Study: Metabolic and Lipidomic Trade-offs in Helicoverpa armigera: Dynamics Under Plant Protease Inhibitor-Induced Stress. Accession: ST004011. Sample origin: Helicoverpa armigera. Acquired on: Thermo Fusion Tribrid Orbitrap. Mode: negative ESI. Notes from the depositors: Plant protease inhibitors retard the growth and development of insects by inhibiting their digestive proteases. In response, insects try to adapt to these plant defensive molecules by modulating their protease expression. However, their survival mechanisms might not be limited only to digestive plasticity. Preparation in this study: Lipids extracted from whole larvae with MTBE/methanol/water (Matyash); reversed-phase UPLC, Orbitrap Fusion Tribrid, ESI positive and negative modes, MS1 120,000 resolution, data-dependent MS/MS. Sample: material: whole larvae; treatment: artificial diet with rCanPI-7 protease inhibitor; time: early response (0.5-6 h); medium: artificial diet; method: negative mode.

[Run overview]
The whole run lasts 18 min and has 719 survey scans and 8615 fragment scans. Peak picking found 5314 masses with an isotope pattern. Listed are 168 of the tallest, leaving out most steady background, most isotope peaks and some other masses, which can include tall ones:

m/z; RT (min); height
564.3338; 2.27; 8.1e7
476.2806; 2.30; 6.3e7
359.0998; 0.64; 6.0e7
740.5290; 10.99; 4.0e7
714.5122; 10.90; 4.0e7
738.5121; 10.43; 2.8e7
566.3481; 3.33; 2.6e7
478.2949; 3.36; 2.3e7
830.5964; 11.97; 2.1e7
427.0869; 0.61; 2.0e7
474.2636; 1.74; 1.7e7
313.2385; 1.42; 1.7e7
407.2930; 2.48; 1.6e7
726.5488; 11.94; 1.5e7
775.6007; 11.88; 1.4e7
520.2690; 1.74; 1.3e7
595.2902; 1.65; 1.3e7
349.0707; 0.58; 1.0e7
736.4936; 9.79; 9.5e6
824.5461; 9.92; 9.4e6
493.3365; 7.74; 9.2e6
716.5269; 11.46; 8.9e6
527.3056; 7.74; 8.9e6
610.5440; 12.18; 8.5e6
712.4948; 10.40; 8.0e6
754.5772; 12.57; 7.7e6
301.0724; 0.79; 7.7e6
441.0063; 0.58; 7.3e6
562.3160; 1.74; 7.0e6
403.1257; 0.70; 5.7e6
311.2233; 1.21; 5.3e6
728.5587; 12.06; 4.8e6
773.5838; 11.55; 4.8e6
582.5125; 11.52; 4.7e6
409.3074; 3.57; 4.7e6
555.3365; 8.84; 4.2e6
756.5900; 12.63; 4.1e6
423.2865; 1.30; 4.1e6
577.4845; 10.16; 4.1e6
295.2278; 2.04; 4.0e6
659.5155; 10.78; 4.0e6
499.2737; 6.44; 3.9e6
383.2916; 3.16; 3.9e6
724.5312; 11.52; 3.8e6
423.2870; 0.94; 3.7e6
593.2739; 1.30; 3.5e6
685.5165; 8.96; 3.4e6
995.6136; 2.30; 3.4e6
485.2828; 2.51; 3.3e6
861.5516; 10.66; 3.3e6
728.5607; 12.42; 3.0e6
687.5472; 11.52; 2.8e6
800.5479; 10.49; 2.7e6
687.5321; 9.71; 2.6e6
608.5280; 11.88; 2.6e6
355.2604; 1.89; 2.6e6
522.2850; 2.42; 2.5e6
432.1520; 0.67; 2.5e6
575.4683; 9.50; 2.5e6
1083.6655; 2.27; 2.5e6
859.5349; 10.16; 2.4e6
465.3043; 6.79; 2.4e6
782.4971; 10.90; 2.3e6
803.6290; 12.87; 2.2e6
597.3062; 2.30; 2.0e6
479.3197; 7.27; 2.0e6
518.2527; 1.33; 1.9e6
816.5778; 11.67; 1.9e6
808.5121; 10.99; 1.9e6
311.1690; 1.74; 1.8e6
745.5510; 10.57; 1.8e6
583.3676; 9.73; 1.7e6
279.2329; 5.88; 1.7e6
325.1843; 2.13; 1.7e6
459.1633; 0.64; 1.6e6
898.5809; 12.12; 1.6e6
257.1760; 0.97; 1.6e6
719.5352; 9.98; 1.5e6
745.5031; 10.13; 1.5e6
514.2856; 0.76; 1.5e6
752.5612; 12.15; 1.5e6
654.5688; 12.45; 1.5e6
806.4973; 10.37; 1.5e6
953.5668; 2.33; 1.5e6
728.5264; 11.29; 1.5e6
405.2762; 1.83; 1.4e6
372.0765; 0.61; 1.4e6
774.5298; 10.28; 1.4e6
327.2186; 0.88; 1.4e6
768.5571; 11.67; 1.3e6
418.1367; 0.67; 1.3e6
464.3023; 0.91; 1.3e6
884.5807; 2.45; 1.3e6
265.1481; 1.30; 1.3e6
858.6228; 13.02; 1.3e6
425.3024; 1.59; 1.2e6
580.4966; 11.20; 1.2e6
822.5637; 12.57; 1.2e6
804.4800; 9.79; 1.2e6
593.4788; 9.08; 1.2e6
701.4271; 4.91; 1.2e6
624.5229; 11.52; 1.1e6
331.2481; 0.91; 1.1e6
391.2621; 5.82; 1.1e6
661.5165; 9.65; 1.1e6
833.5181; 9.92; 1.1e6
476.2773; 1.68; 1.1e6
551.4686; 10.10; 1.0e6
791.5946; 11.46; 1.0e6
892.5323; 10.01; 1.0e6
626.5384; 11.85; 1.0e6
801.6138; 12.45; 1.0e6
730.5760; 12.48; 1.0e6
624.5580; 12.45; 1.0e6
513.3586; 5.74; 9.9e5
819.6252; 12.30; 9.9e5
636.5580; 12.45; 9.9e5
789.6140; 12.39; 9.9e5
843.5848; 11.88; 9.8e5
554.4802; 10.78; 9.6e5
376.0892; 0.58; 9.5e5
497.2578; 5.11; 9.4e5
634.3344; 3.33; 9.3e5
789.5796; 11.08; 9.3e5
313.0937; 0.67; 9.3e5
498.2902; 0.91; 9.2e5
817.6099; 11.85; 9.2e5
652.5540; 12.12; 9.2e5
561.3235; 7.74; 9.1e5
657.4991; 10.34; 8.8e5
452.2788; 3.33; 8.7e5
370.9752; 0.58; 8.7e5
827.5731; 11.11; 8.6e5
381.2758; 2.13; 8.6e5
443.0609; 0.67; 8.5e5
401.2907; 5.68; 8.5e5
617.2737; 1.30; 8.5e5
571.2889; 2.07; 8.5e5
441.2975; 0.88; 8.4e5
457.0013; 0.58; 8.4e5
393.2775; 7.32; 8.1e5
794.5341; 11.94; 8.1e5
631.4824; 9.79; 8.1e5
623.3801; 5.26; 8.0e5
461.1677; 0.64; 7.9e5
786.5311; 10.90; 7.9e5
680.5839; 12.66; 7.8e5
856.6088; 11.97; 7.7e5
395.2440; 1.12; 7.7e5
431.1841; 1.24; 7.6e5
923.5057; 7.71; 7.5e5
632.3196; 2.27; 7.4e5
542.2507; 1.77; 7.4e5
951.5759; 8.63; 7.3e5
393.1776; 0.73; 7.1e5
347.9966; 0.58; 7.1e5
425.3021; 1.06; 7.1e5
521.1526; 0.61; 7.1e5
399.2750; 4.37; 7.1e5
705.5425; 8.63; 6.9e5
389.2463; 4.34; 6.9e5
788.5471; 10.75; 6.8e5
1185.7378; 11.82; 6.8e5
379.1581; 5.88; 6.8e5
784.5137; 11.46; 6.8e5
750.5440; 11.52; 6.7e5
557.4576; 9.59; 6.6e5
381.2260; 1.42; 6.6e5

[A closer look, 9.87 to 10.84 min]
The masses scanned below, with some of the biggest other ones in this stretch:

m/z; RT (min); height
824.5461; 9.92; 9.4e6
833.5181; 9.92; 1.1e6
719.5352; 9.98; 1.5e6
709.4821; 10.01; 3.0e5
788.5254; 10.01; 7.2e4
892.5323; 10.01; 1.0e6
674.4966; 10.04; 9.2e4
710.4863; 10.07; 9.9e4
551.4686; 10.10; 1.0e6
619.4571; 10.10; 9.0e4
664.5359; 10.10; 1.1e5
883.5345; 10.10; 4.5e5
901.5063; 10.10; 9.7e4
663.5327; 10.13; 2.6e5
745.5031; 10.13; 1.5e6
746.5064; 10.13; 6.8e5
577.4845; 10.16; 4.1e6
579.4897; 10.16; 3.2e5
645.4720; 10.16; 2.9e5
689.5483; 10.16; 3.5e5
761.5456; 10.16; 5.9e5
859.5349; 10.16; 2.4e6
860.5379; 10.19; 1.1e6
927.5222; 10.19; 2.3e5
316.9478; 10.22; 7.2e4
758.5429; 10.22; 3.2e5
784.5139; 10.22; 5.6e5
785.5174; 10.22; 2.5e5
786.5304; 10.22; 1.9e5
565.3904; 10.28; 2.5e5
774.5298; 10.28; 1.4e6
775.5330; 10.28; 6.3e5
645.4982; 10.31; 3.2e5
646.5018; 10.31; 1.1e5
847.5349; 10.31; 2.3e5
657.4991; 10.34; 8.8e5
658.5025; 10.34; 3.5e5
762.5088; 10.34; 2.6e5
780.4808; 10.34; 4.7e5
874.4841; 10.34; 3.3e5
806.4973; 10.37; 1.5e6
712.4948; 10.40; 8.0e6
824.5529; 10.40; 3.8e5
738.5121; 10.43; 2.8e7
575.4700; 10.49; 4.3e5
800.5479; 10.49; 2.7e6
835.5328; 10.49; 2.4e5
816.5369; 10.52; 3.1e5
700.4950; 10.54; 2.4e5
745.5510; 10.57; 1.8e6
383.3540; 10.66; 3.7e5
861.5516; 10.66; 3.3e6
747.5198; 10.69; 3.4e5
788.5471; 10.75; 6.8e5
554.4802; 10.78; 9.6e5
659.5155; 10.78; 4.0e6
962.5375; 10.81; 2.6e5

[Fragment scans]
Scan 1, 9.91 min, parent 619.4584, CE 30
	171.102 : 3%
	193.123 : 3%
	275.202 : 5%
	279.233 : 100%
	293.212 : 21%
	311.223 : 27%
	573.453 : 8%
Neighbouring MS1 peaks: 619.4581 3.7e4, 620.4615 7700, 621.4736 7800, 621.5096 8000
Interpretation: Composition C37H63O7-; not identified further. Class: Fatty Acyls. Another ion of the same compound would help confirm this.

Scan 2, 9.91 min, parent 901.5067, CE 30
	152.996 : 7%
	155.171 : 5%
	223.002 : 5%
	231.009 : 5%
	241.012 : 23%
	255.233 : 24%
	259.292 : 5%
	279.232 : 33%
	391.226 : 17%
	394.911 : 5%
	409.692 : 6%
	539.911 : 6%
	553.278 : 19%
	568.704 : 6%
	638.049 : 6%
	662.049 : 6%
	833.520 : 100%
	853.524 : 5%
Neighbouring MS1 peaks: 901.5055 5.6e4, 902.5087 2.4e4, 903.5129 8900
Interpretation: Composition C44H79NaO15P-; not identified further. Another ion of the same compound would help confirm this.

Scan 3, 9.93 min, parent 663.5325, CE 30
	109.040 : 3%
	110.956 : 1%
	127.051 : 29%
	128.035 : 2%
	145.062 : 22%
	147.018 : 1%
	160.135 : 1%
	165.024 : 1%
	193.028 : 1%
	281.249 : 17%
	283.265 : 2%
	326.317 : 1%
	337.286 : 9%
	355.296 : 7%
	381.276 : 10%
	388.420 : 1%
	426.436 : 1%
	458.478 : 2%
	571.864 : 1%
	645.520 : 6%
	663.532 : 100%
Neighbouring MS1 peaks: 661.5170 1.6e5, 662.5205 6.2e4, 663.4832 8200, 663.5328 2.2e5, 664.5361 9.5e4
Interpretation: Composition C39H71N2O6-; not identified further. Class: Carboxylic acids and derivatives.

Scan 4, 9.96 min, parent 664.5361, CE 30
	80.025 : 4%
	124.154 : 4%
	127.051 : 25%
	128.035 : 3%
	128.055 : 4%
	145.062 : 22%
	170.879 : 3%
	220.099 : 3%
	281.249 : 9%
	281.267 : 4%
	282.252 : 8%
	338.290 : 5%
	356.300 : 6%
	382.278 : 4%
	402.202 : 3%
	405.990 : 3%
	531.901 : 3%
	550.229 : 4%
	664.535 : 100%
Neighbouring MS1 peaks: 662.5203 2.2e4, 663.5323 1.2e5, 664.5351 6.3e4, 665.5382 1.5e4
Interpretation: Likely formula C39H72N2O6 ([M-H]-, ion C39H71N2O6-). Class: Carboxylic acids and derivatives. What was isolated is the M+1 isotope of that ion.

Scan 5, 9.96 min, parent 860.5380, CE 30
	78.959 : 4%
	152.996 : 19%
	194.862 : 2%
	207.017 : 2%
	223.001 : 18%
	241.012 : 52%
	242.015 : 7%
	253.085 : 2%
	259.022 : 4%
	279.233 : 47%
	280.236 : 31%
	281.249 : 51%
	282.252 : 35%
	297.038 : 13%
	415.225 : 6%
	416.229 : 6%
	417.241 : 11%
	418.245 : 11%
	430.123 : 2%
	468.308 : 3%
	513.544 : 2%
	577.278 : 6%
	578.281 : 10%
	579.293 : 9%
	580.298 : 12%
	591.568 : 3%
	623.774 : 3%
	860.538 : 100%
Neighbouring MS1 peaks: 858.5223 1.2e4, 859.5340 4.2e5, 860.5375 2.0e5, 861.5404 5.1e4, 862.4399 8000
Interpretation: Lipid PI 36:3 (C45H81O13P, [M-H]-); chains and positions are not fixed. What was isolated is the M+1 isotope of that ion.

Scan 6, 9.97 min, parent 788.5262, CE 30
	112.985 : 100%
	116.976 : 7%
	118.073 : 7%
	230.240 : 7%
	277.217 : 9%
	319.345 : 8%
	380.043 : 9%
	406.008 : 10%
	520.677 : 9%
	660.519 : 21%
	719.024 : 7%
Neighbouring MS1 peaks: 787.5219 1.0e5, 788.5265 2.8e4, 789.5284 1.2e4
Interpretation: Tentative composition C45H75NO8P-. Another ion of the same compound would help confirm this. Much of the strong signal is not assigned to this ion.

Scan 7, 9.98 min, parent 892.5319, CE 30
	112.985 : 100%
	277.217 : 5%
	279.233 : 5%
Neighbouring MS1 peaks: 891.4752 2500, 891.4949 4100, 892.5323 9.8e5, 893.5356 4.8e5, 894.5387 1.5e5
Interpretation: Composition C46H80NNaO12P-; not identified further. Another ion of the same compound would help confirm this.

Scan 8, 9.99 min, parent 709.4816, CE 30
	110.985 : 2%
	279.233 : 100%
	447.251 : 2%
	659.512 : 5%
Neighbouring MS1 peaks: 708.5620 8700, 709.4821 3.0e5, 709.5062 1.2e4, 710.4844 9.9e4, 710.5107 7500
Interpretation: Likely formula C40H71O8P ([M-H]-, ion C40H70O8P-). Class: Glycerophospholipids.
Ranked candidates for C40H71O8P [M-H]-: CCC=CCC=CCC=CCCCCCCCC(=O)OC(COC(=O)CCCCCCCC=CCCCCCCCC)COP(=O)(O)OC 25%; CCC=CCC=CCC=CCCCCCCCCCC(=O)OC(COC(=O)CCCCCCCC=CCCCCCC)COP(=O)(O)OC 7%; CCCCC=CCC=CCCCCCCCC(=O)OCC(COP(=O)(O)OCC)OC(=O)CCCCCCCC=CCC=CCCCCC 6%; CCCC=CCC=CCCCCCCCC(=O)OCC(COP(=O)(O)OCCC)OC(=O)CCCCCCCC=CCC=CCCCCC 4%; none of these 58%

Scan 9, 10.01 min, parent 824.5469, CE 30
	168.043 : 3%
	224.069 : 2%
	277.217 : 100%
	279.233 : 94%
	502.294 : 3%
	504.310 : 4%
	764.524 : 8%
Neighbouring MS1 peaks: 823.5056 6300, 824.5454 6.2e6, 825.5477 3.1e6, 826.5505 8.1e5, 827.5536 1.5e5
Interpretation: Fragments: 764.524 C43H75NO8P-, 279.233 C18H31O2-, 277.217 C18H29O2-. [M+HCOO]- of PC 18:2_18:3, C44H78NO8P (rule-based lipid annotation).

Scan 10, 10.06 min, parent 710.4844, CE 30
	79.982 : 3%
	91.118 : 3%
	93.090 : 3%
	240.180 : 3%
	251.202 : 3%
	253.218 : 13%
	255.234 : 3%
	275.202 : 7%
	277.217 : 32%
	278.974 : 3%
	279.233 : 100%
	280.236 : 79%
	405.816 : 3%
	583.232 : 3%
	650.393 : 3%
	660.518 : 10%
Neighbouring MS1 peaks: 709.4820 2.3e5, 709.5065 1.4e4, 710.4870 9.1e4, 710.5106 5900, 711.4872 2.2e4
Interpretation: CCCCCC=CCC=CCCCCCCCC(=O)OCC(COP(=O)(O)OC)OC(=O)CCCCCCCC=CCC=CCCCCC or a close isomer (C40H71O8P, [M-H]-). What was isolated is the M+1 isotope of that ion.

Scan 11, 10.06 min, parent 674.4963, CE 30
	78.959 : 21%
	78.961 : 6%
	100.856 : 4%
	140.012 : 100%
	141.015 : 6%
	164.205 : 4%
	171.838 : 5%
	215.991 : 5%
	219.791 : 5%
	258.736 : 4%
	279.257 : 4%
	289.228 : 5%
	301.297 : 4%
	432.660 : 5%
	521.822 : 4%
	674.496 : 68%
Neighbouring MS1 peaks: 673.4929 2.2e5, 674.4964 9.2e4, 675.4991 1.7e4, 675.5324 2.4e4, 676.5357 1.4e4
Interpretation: Likely the lipid PE-Cer 34:2;O3 (C36H71N2O7P, [M-H]-). What was isolated is the M+1 isotope of that ion.

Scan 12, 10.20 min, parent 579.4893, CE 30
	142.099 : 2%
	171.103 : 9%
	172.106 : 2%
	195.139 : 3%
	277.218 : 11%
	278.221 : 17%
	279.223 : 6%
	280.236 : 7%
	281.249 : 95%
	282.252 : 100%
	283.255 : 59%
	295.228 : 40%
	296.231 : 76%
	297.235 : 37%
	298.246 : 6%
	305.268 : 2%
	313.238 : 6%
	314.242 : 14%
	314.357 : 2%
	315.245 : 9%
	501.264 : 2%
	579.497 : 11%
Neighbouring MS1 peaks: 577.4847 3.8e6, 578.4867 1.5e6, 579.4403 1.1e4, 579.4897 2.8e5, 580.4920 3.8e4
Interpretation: Tentative composition C36H65O5-. What was isolated is the M+2 isotope of that ion.

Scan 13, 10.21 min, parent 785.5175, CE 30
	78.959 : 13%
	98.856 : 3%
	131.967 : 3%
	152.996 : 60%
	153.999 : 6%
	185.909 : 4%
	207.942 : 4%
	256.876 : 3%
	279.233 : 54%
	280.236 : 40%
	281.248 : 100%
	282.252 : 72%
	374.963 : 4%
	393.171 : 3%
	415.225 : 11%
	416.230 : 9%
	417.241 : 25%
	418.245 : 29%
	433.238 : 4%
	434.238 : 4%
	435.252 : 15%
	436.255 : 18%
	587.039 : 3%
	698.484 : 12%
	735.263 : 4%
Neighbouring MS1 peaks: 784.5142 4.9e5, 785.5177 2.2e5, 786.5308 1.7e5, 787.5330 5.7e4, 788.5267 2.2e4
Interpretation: Likely the lipid PS 36:3 (C42H76NO10P, [M-H]-). What was isolated is the M+1 isotope of that ion.

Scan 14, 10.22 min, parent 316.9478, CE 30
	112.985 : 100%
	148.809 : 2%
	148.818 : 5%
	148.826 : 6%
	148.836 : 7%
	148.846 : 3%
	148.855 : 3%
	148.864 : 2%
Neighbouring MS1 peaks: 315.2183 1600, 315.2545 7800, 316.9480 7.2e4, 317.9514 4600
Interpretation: Reads as inorganic or metal-containing ion.

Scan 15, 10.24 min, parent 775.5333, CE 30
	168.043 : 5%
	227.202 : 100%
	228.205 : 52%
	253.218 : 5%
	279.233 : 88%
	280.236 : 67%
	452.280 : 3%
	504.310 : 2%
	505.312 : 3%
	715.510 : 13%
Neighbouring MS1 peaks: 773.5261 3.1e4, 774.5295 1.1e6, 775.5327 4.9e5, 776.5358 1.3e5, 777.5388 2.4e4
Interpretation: Mass differences fit C2H4O2 to 715.510. Lipid PC 32:2 (C40H76NO8P, [M+HCOO]-); chains and positions are not fixed. What was isolated is the M+1 isotope of that ion.

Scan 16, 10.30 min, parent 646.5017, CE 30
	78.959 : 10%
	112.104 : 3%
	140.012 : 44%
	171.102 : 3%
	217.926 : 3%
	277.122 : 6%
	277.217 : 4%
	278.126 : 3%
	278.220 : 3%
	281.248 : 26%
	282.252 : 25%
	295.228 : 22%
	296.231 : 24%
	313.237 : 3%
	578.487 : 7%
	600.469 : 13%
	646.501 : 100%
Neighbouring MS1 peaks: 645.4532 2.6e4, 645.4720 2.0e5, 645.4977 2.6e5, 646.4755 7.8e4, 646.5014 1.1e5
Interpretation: Likely the lipid PE-Cer 33:1;O2 (C35H71N2O6P, [M-H]-). What was isolated is the M+1 isotope of that ion.

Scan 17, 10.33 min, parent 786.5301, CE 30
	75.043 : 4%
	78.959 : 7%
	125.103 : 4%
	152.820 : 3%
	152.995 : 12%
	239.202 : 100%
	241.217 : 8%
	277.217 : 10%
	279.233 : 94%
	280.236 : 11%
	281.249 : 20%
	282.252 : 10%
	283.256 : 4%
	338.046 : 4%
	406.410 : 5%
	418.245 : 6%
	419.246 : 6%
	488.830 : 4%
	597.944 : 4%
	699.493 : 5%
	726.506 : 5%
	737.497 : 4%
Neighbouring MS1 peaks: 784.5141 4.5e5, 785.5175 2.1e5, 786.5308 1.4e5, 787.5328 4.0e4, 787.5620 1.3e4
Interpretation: Peaks explained: 281.249 C18H33O2-, 279.233 C18H31O2-, 239.202 C15H27O2-. Tentative composition C42H77NO10P-.

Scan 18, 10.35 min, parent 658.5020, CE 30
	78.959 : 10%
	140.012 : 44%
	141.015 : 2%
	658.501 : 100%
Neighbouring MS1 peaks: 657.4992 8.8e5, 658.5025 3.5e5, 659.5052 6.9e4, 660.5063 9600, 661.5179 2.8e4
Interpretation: Likely the lipid PE-Cer 34:2;O2 (C36H71N2O6P, [M-H]-). What was isolated is the M+1 isotope of that ion.

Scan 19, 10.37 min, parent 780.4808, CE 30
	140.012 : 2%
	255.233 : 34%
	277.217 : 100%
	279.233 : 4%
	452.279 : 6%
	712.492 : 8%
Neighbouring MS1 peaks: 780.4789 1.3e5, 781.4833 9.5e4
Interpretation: Likely the lipid PE 34:3 (C39H72NO8P, [M-H+HCOONa]-). Another ion of the same compound would help confirm this.

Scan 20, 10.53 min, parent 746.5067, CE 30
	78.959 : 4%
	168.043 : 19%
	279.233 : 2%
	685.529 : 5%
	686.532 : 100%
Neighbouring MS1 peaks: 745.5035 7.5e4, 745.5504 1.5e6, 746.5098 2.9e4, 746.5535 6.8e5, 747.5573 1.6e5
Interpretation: Composition C40H74O10P-; not identified further. What was isolated is the M+1 isotope of that ion. The spectrum may be mixed.

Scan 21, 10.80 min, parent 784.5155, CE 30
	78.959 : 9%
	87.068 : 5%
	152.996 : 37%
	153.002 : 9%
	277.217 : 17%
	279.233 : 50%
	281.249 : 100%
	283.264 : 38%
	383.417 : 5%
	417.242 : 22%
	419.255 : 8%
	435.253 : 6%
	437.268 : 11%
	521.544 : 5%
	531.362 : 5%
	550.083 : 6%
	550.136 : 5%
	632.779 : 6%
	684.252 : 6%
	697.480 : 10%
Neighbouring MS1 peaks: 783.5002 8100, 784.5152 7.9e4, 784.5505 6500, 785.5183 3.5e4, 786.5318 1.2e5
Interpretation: Peaks explained: 437.268 C21H42O7P-, 283.264 C18H35O2-, 281.249 C18H33O2-, 279.233 C18H31O2-, 277.217 C18H29O2-, 152.996 C3H6O5P-. PS 36:3, C42H76NO10P, [M-H]-; phosphatidylserine by its class-specific fragments.

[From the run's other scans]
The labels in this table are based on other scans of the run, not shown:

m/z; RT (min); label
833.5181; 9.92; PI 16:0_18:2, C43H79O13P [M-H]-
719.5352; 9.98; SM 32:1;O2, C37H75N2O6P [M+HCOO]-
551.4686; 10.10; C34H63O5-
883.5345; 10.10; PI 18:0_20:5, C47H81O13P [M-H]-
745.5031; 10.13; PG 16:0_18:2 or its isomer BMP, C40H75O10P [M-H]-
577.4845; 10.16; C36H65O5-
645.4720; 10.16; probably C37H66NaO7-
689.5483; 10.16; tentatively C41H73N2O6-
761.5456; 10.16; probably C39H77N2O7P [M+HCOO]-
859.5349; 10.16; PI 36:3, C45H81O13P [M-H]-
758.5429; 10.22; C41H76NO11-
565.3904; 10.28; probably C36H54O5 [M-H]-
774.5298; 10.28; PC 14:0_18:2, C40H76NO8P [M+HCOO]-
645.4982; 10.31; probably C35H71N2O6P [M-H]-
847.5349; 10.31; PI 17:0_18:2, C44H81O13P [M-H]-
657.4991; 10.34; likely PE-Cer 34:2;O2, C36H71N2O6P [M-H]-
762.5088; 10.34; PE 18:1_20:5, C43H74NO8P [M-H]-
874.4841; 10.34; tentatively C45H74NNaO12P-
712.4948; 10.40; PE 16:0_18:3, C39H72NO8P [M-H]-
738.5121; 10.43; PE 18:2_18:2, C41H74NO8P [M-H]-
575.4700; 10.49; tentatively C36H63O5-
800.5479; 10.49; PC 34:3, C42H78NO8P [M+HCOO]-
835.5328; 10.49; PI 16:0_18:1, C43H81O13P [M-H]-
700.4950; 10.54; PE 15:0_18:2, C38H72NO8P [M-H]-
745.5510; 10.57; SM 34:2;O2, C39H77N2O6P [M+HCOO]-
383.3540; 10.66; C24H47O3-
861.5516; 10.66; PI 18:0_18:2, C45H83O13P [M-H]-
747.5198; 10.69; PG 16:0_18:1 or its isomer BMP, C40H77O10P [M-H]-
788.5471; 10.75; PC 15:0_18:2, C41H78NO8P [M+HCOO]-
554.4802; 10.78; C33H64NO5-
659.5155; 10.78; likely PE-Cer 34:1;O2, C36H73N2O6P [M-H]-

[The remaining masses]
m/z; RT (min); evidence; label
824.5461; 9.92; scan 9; PC 18:2_18:3, C44H78NO8P [M+HCOO]-
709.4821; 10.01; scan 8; probably C40H71O8P [M-H]-
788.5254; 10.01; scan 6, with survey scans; probably an isotope peak of 787.5220, and not the ion that its scan alone suggests
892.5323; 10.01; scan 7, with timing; probably [M+HCOO+HCOONa]- of the molecule that gives 824.5461 (PC 18:2_18:3)
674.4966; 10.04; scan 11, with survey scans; probably an isotope peak of 673.4930
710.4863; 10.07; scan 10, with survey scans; probably an isotope peak of 709.4821
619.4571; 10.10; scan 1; probably C37H63O7-
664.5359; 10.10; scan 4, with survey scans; probably an isotope peak of 663.5327
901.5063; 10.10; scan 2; probably C44H79NaO15P-
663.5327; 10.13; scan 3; C39H71N2O6-
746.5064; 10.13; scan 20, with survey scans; probably an isotope peak of 745.5031
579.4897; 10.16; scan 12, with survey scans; probably an isotope peak of 577.4845
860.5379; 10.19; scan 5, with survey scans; probably an isotope peak of 859.5349
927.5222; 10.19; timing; probably [M-H+HCOONa]- of the molecule that gives 859.5349 (PI 36:3)
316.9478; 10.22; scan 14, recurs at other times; probably an inorganic or metal-containing ion (perhaps background, or a peak's tail)
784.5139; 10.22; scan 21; PS 36:3, C42H76NO10P [M-H]-
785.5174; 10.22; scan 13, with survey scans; probably an isotope peak of 784.5139
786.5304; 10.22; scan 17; tentatively C42H77NO10P-
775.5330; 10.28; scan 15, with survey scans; probably an isotope peak of 774.5298
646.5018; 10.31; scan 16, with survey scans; probably an isotope peak of 645.4982
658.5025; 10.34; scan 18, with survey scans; probably an isotope peak of 657.4991
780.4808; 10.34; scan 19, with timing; probably [M-H+HCOONa]- of the molecule that gives 712.4948 (PE 16:0_18:3)
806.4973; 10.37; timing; probably [M-H+HCOONa]- of the molecule that gives 738.5121 (PE 18:2_18:2)
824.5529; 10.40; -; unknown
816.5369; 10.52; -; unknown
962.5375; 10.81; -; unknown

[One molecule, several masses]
- At 9.92 min, 2 masses probably come from one molecule, PC 18:2_18:3 (C44H78NO8P): 824.5461 [M+HCOO]- and 892.5323 [M+HCOO+HCOONa]-.
- At 10.16 min, 2 masses probably come from one molecule, PI 36:3 (C45H81O13P): 859.5349 [M-H]- and 927.5222 [M-H+HCOONa]-.
- At 10.40 min, 2 masses probably come from one molecule, PE 16:0_18:3 (C39H72NO8P): 712.4948 [M-H]- and 780.4808 [M-H+HCOONa]-.
- At 10.43 min, 2 masses probably come from one molecule, PE 18:2_18:2 (C41H74NO8P): 738.5121 [M-H]- and 806.4973 [M-H+HCOONa]-.